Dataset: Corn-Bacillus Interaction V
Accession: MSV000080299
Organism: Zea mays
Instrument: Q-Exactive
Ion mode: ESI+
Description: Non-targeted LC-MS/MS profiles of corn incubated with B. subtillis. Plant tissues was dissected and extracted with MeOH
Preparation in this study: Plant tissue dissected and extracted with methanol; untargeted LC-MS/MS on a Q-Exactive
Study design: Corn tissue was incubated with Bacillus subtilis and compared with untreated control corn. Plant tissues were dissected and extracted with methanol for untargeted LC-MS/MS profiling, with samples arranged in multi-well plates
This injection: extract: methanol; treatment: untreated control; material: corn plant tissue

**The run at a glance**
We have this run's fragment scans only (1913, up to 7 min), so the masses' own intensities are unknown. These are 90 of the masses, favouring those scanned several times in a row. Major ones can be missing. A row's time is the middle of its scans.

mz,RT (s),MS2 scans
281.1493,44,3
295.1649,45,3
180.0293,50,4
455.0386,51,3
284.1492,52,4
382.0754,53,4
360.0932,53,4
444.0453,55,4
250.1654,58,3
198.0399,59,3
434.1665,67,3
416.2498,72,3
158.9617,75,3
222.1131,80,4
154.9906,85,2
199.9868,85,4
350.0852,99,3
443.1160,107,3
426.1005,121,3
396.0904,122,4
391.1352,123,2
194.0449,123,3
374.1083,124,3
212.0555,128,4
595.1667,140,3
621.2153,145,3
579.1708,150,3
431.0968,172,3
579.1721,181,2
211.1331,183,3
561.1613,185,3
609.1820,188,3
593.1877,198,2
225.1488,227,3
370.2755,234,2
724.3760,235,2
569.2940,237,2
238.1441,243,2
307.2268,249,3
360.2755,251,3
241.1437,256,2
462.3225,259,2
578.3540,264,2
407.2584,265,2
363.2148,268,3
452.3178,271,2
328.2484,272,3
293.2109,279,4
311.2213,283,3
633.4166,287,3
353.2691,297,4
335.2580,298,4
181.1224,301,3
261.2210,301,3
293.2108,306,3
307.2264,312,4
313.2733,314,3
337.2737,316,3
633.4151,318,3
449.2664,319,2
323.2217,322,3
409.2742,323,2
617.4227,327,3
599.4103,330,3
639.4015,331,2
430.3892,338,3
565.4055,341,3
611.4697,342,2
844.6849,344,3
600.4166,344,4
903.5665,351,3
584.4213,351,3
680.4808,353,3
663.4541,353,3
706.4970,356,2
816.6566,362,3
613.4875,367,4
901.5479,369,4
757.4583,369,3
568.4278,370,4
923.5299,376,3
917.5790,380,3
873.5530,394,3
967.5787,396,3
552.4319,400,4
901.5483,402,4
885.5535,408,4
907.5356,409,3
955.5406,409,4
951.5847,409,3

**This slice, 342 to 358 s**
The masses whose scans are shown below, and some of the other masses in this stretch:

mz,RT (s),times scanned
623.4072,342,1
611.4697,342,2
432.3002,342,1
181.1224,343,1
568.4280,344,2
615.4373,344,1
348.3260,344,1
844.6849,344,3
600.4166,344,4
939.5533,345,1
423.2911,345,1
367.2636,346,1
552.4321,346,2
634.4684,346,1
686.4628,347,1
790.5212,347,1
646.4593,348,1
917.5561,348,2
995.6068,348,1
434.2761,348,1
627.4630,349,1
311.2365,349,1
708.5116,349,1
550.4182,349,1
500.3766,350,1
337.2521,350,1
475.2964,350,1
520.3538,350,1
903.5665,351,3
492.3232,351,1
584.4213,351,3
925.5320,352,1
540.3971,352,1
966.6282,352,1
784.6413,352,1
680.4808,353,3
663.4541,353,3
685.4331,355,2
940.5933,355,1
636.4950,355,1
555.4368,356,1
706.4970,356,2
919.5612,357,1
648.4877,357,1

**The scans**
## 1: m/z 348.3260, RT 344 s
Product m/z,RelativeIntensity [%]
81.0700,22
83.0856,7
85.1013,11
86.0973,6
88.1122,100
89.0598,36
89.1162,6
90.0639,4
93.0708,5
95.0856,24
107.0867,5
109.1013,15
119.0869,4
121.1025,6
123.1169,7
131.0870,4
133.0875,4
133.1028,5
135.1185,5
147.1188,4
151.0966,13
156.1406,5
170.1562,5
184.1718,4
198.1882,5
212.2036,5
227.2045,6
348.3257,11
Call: Composition C23H42NO+; not identified further. Confidence 1.00.
Peaks: 348.3257 precursor; 123.1169 C9H15+; 109.1013 C8H13+; 95.0856 C7H11+; 93.0708 C7H9+; 88.1122 C5H14N+; 86.0973 C5H12N+; 85.1013 C6H13+; 83.0856 C6H11+; 81.0700 C6H9+

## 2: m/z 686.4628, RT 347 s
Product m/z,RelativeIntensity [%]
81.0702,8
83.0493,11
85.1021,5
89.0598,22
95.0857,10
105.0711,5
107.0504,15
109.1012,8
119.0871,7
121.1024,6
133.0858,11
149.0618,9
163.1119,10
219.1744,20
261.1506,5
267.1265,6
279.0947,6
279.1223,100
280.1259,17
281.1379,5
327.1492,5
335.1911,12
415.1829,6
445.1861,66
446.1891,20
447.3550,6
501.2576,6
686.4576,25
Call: Ion formula probably C40H64NO8+. Confidence 0.67.
Chance of each structure for C40H60O8 [M+NH4]+: CC(C)(C)c1cc(CCC(=O)OCC2(COC(=O)CCc3cc(C(C)(C)C)c(O)c(C(C)(C)C)c3)COCOC2)cc(C(C)(C)C)c1O (in silico) 15%; other 85%
Peaks: 686.4576 precursor; 445.1861 C24H29O8+; 281.1379 C15H21O5+; 279.1223 C15H19O5+; 219.1744 C15H23O+; 163.1119 C11H15O+; 109.1012 C8H13+; 95.0857 C7H11+; 85.1021 C6H13+; 83.0493 C5H7O+; 81.0702 C6H9+

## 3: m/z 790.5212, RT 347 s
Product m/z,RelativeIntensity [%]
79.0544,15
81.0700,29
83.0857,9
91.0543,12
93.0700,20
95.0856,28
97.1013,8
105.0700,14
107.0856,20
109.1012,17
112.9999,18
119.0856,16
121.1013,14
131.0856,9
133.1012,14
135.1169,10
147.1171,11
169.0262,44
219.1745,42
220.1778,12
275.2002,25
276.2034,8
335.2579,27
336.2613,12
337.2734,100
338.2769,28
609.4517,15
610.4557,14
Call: Precursor loses C6H12O6 to 610.4557. Low-mass fragments fit 147.1171 C11H15+, 135.1169 C10H15+, 133.1012 C10H13+, 131.0856 C10H11+, 119.0856 C9H11+, 109.1012 C8H13+, 107.0856 C8H11+, 105.0700 C8H9+, 97.1013 C7H13+, 95.0856 C7H11+, 93.0700 C7H9+, 91.0543 C7H7+, 83.0857 C6H11+, 81.0700 C6H9+, 79.0544 C6H7+. Formula: undetermined. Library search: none.

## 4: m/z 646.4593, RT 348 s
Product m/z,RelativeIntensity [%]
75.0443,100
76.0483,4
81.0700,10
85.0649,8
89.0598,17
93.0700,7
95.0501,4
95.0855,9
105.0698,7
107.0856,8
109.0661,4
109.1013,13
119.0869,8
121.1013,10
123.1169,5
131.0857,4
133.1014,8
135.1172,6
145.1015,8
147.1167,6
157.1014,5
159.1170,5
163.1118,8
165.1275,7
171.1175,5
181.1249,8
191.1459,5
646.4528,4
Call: Low-mass fragments fit 159.1170 C12H15+, 147.1167 C11H15+, 145.1015 C11H13+, 135.1172 C10H15+, 133.1014 C10H13+, 109.1013 C8H13+, 107.0856 C8H11+, 105.0698 C8H9+, 95.0855 C7H11+, 93.0700 C7H9+, 89.0598 C4H9O2+, 85.0649 C5H9O+, 81.0700 C6H9+, 75.0443 C3H7O2+. Commonly read as 89.0598 (polyethylene glycol unit), though other structures fit. Formula: undetermined. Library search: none.

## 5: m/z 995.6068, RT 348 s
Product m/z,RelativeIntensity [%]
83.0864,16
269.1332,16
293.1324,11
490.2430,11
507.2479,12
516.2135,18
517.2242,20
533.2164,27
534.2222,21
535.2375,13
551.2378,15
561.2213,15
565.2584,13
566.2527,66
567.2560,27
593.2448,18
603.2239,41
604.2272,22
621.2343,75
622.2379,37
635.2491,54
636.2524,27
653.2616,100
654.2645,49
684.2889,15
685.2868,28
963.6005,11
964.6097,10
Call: Low-mass fragments fit 83.0864 C6H11+. Formula: undetermined. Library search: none.

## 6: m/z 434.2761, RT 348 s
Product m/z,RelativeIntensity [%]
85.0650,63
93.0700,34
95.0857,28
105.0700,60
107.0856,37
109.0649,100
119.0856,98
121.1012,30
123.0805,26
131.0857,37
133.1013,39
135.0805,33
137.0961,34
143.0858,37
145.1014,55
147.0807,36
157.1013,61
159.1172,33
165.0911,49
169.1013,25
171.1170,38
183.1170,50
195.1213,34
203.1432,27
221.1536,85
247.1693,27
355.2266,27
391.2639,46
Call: Low-mass fragments fit 171.1170 C13H15+, 169.1013 C13H13+, 159.1172 C12H15+, 157.1013 C12H13+, 145.1014 C11H13+, 143.0858 C11H11+, 133.1013 C10H13+, 131.0857 C10H11+, 119.0856 C9H11+, 107.0856 C8H11+, 105.0700 C8H9+, 95.0857 C7H11+, 93.0700 C7H9+, 85.0650 C5H9O+. Candidate ion formulas, none certain: C21H40NO8+ 0.41; C22H44NO3S2+ 0.11. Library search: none.

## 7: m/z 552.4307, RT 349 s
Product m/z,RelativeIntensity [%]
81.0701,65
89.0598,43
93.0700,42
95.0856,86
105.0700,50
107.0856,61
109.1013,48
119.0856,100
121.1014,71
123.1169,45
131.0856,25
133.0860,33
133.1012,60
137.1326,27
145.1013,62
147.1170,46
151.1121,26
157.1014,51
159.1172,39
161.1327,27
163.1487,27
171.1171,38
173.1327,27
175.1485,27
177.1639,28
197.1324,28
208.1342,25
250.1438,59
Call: Low-mass fragments fit 173.1327 C13H17+, 171.1171 C13H15+, 163.1487 C12H19+, 161.1327 C12H17+, 159.1172 C12H15+, 157.1014 C12H13+, 151.1121 C10H15O+, 147.1170 C11H15+, 145.1013 C11H13+, 137.1326 C10H17+, 133.1012 C10H13+, 131.0856 C10H11+, 123.1169 C9H15+, 119.0856 C9H11+, 109.1013 C8H13+, 107.0856 C8H11+, 105.0700 C8H9+, 95.0856 C7H11+, 93.0700 C7H9+, 89.0598 C4H9O2+, 81.0701 C6H9+. Commonly read as 89.0598 (polyethylene glycol unit), though other structures fit. Candidate ion formulas, none certain: C29H62NO6S+ 0.09. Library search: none.

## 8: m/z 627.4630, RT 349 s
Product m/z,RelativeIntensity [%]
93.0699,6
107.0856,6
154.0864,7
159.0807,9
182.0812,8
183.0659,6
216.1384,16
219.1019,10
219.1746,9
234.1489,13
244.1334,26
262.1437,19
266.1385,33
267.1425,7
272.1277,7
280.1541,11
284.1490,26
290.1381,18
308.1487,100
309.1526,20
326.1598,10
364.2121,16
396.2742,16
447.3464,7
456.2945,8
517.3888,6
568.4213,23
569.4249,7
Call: C34H63N2O8+; most likely C34H59NO8 as [M+NH4]+. No structure assigned. Confidence 0.75.
Peaks: 568.4213 C32H58NO7+ (loss of C2H5NO); 517.3888 C32H53O5+; 456.2945 C24H42NO7+ (loss of C10H21NO); 447.3464 C28H47O4+ (loss of C6H16N2O4); 396.2742 C22H38NO5+; 326.1598 C16H24NO6+; 308.1487 C16H22NO5+; 290.1381 C16H20NO4+; 284.1490 C14H22NO5+; 280.1541 C15H22NO4+; 272.1277 C16H18NO3+; 266.1385 C14H20NO4+; 262.1437 C15H20NO3+; 244.1334 C15H18NO2+; 234.1489 C14H20NO2+; 219.1746 C15H23O+; 219.1019 C13H15O3+; 216.1384 C14H18NO+; 183.0659 C9H11O4+; 182.0812 C9H12NO3+; 159.0807 C11H11O+; 154.0864 C8H12NO2+; 107.0856 C8H11+; 93.0699 C7H9+

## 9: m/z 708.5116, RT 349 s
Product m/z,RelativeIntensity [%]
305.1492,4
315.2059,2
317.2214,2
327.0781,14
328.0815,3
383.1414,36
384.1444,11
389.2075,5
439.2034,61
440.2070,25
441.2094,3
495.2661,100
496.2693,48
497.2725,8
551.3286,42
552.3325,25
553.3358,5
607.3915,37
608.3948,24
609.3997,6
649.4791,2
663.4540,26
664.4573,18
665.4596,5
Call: Precursor loses C2H7N to 663.4540. Candidate ion formulas, none certain: C37H76NO7P2+ 0.18. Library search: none.

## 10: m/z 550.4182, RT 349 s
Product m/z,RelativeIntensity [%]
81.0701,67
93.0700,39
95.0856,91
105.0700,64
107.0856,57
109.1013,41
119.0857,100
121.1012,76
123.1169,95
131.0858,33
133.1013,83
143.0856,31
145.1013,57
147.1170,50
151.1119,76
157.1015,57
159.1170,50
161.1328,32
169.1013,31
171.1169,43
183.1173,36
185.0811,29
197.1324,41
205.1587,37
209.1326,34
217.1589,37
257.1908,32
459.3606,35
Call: Low-mass fragments fit 171.1169 C13H15+, 169.1013 C13H13+, 161.1328 C12H17+, 159.1170 C12H15+, 157.1015 C12H13+, 147.1170 C11H15+, 145.1013 C11H13+, 143.0856 C11H11+, 133.1013 C10H13+, 131.0858 C10H11+, 123.1169 C9H15+, 119.0857 C9H11+, 109.1013 C8H13+, 107.0856 C8H11+, 105.0700 C8H9+, 95.0856 C7H11+, 93.0700 C7H9+, 81.0701 C6H9+. Formula: undetermined. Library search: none.

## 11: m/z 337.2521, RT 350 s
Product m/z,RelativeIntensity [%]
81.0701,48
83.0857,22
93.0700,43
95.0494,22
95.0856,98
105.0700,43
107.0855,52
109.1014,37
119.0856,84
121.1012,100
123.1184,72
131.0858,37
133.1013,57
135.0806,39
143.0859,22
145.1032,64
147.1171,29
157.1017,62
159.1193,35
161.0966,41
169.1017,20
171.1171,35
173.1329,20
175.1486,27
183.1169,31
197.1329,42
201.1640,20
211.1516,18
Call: Ion formula probably C24H33O+. Confidence 0.77.
Peaks: 201.1640 C15H21+ (loss of C9H12O); 197.1329 C15H17+ (loss of C9H16O); 183.1169 C14H15+ (loss of C10H18O); 175.1486 C13H19+ (loss of C11H14O); 173.1329 C13H17+ (loss of C11H16O); 171.1171 C13H15+ (loss of C11H18O); 169.1017 C13H13+ (loss of C11H20O); 161.0966 C11H13O+ (loss of C13H20); 157.1017 C12H13+ (loss of C12H20O); 147.1171 C11H15+ (loss of C13H18O); 143.0859 C11H11+ (loss of C13H22O); 135.0806 C9H11O+; 133.1013 C10H13+; 131.0858 C10H11+; 119.0856 C9H11+; 109.1014 C8H13+; 107.0855 C8H11+; 105.0700 C8H9+; 95.0856 C7H11+; 95.0494 C6H7O+; 93.0700 C7H9+; 83.0857 C6H11+; 81.0701 C6H9+

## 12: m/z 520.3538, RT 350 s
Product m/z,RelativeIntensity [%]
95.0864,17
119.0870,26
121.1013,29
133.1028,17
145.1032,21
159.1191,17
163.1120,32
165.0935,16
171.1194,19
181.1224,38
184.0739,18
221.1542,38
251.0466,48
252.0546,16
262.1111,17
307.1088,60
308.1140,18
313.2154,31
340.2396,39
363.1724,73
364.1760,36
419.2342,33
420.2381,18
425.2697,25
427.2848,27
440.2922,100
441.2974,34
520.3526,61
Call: Low-mass fragments fit 163.1120 C11H15O+, 95.0864 C7H11+. Candidate ion formulas, none certain: C32H46N3O3+ 0.11. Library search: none.

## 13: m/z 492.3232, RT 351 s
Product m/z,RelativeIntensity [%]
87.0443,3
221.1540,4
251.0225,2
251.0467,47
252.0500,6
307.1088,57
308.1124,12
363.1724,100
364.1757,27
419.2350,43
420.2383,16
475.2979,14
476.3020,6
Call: [M+NH4]+ of C28H43O4P; best candidate, uncertain: bis(2,4-ditert-butylphenyl) hydrogen phosphate, CC(C)(C)c1ccc(OP(=O)(O)Oc2ccc(C(C)(C)C)cc2C(C)(C)C)c(C(C)(C)C)c1. Confidence 0.63. Likely class: Organic phosphoric acids and derivatives.
Chance of each structure for C28H43O4P [M+NH4]+: bis(2,4-ditert-butylphenyl) hydrogen phosphate, CC(C)(C)c1ccc(OP(=O)(O)Oc2ccc(C(C)(C)C)cc2C(C)(C)C)c(C(C)(C)C)c1 63%; bis(2,6-ditert-butylphenyl) hydrogen phosphate, CC(C)(C)c1cccc(C(C)(C)C)c1OP(=O)(O)Oc1c(C(C)(C)C)cccc1C(C)(C)C 4%; bis(3,5-ditert-butylphenyl) hydrogen phosphate, CC(C)(C)c1cc(OP(=O)(O)Oc2cc(C(C)(C)C)cc(C(C)(C)C)c2)cc(C(C)(C)C)c1 3%; other 30%
Peaks: 475.2979 C28H44O4P+ (loss of NH3); 419.2350 C24H36O4P+ (loss of C4H11N); 363.1724 C20H28O4P+ (loss of C8H19N); 307.1088 C16H20O4P+ (loss of C12H27N); 251.0467 C12H12O4P+

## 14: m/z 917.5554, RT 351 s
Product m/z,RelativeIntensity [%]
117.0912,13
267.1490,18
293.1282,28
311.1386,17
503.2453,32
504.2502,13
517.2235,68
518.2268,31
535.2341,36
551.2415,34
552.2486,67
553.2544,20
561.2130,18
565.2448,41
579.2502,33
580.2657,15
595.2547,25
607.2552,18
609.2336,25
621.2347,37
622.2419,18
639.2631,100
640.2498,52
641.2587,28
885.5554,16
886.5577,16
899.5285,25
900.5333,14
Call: Low-mass fragments fit 117.0912 C6H13O2+. Formula: undetermined. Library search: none.

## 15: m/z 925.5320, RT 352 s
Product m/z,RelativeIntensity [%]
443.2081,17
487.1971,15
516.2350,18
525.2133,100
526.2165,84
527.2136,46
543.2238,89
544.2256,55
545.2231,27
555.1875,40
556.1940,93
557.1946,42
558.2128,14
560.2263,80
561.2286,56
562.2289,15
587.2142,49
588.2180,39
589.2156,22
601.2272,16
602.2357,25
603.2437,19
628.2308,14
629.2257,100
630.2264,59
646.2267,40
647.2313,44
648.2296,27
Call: Formula: undetermined. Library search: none.

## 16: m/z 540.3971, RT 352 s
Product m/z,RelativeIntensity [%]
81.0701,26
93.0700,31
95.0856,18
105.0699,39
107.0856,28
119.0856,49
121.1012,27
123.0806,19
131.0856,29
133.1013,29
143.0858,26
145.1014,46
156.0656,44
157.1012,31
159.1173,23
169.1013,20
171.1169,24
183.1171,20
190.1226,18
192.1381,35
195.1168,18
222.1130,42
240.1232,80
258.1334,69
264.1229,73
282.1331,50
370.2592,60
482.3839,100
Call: Low-mass fragments fit 171.1169 C13H15+, 169.1013 C13H13+, 159.1173 C12H15+, 157.1012 C12H13+, 145.1014 C11H13+, 143.0858 C11H11+, 133.1013 C10H13+, 131.0856 C10H11+, 119.0856 C9H11+, 107.0856 C8H11+, 105.0699 C8H9+, 95.0856 C7H11+, 93.0700 C7H9+, 81.0701 C6H9+. Formula: undetermined. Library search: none.

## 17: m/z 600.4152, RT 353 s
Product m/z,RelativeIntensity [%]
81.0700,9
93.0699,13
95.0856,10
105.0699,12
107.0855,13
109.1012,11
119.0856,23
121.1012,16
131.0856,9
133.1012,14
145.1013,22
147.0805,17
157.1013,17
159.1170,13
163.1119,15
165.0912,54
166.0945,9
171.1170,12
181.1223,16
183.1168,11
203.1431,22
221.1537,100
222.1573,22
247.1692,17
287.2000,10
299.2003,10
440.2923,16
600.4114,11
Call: Composition C40H55O4+; not identified further. Confidence 0.97. Likely class: Prenol lipids. What was isolated is the M+1 isotope of that ion.

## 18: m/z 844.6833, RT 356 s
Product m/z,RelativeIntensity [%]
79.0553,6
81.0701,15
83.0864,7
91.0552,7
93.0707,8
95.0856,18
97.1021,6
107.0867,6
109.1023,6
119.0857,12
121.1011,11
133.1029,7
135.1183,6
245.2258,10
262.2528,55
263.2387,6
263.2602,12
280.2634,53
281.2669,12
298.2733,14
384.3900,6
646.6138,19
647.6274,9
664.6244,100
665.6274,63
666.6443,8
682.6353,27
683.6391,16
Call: C48H94NO10+; most likely C48H93NO10 as [M+H]+. No structure assigned. This scan alone may not settle the call. Confidence 0.75.
Peaks: 682.6353 C42H84NO5+ (loss of C6H10O5); 665.6274 C46H81O2+; 664.6244 C42H82NO4+ (loss of C6H12O6); 646.6138 C42H80NO3+ (loss of C6H14O7); 298.2733 C18H36NO2+; 280.2634 C18H34NO+; 262.2528 C18H32N+; 245.2258 C18H29+; 119.0857 C9H11+; 97.1021 C7H13+; 95.0856 C7H11+; 93.0707 C7H9+; 91.0552 C7H7+; 83.0864 C6H11+; 81.0701 C6H9+; 79.0553 C6H7+

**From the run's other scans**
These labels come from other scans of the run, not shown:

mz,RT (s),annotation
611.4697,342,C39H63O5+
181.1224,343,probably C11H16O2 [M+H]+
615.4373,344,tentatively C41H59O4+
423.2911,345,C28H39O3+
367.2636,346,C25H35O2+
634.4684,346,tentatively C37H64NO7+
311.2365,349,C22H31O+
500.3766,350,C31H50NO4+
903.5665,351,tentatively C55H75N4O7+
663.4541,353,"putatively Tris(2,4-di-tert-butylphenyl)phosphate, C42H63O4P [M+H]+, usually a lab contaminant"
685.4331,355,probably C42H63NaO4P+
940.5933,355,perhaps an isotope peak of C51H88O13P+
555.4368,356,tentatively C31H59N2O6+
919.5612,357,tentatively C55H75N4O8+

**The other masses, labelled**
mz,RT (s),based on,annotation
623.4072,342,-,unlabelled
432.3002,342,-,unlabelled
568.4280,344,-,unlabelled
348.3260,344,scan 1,C23H42NO+
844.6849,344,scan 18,probably C48H93NO10 [M+H]+
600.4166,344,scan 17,perhaps an isotope peak of C40H55O4+
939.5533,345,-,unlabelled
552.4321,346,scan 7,unlabelled
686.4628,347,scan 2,tentatively C40H64NO8+
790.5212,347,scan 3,unlabelled
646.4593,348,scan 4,unlabelled
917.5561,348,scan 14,unlabelled
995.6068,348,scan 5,unlabelled
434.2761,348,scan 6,unlabelled
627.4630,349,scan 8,probably C34H59NO8 [M+NH4]+
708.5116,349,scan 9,unlabelled
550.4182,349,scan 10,unlabelled
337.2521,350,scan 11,tentatively C24H33O+
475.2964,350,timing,"probably [M+H]+ of the molecule that gives 492.3232 (C28H43O4P), usually a lab contaminant"
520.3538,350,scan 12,unlabelled
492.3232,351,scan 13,"tentatively bis(2,4-ditert-butylphenyl) hydrogen phosphate, C28H43O4P [M+NH4]+, usually a lab contaminant"
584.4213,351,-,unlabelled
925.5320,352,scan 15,unlabelled
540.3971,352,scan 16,unlabelled
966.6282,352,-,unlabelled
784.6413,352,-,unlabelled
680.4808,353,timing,"probably [M+NH4]+ of the molecule that gives 663.4541 (putatively Tris(2,4-di-tert-butylphenyl)phosphate), usually a lab contaminant"
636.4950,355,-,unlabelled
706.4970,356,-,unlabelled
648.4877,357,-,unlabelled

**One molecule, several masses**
- At 351 s, 2 masses probably come from one molecule, tentatively bis(2,4-ditert-butylphenyl) hydrogen phosphate (C28H43O4P), usually a lab contaminant: 492.3232 [M+NH4]+ and 475.2964 [M+H]+.
- At 353 s, 2 masses probably come from one molecule, putatively Tris(2,4-di-tert-butylphenyl)phosphate (C42H63O4P), usually a lab contaminant: 663.4541 [M+H]+ and 680.4808 [M+NH4]+.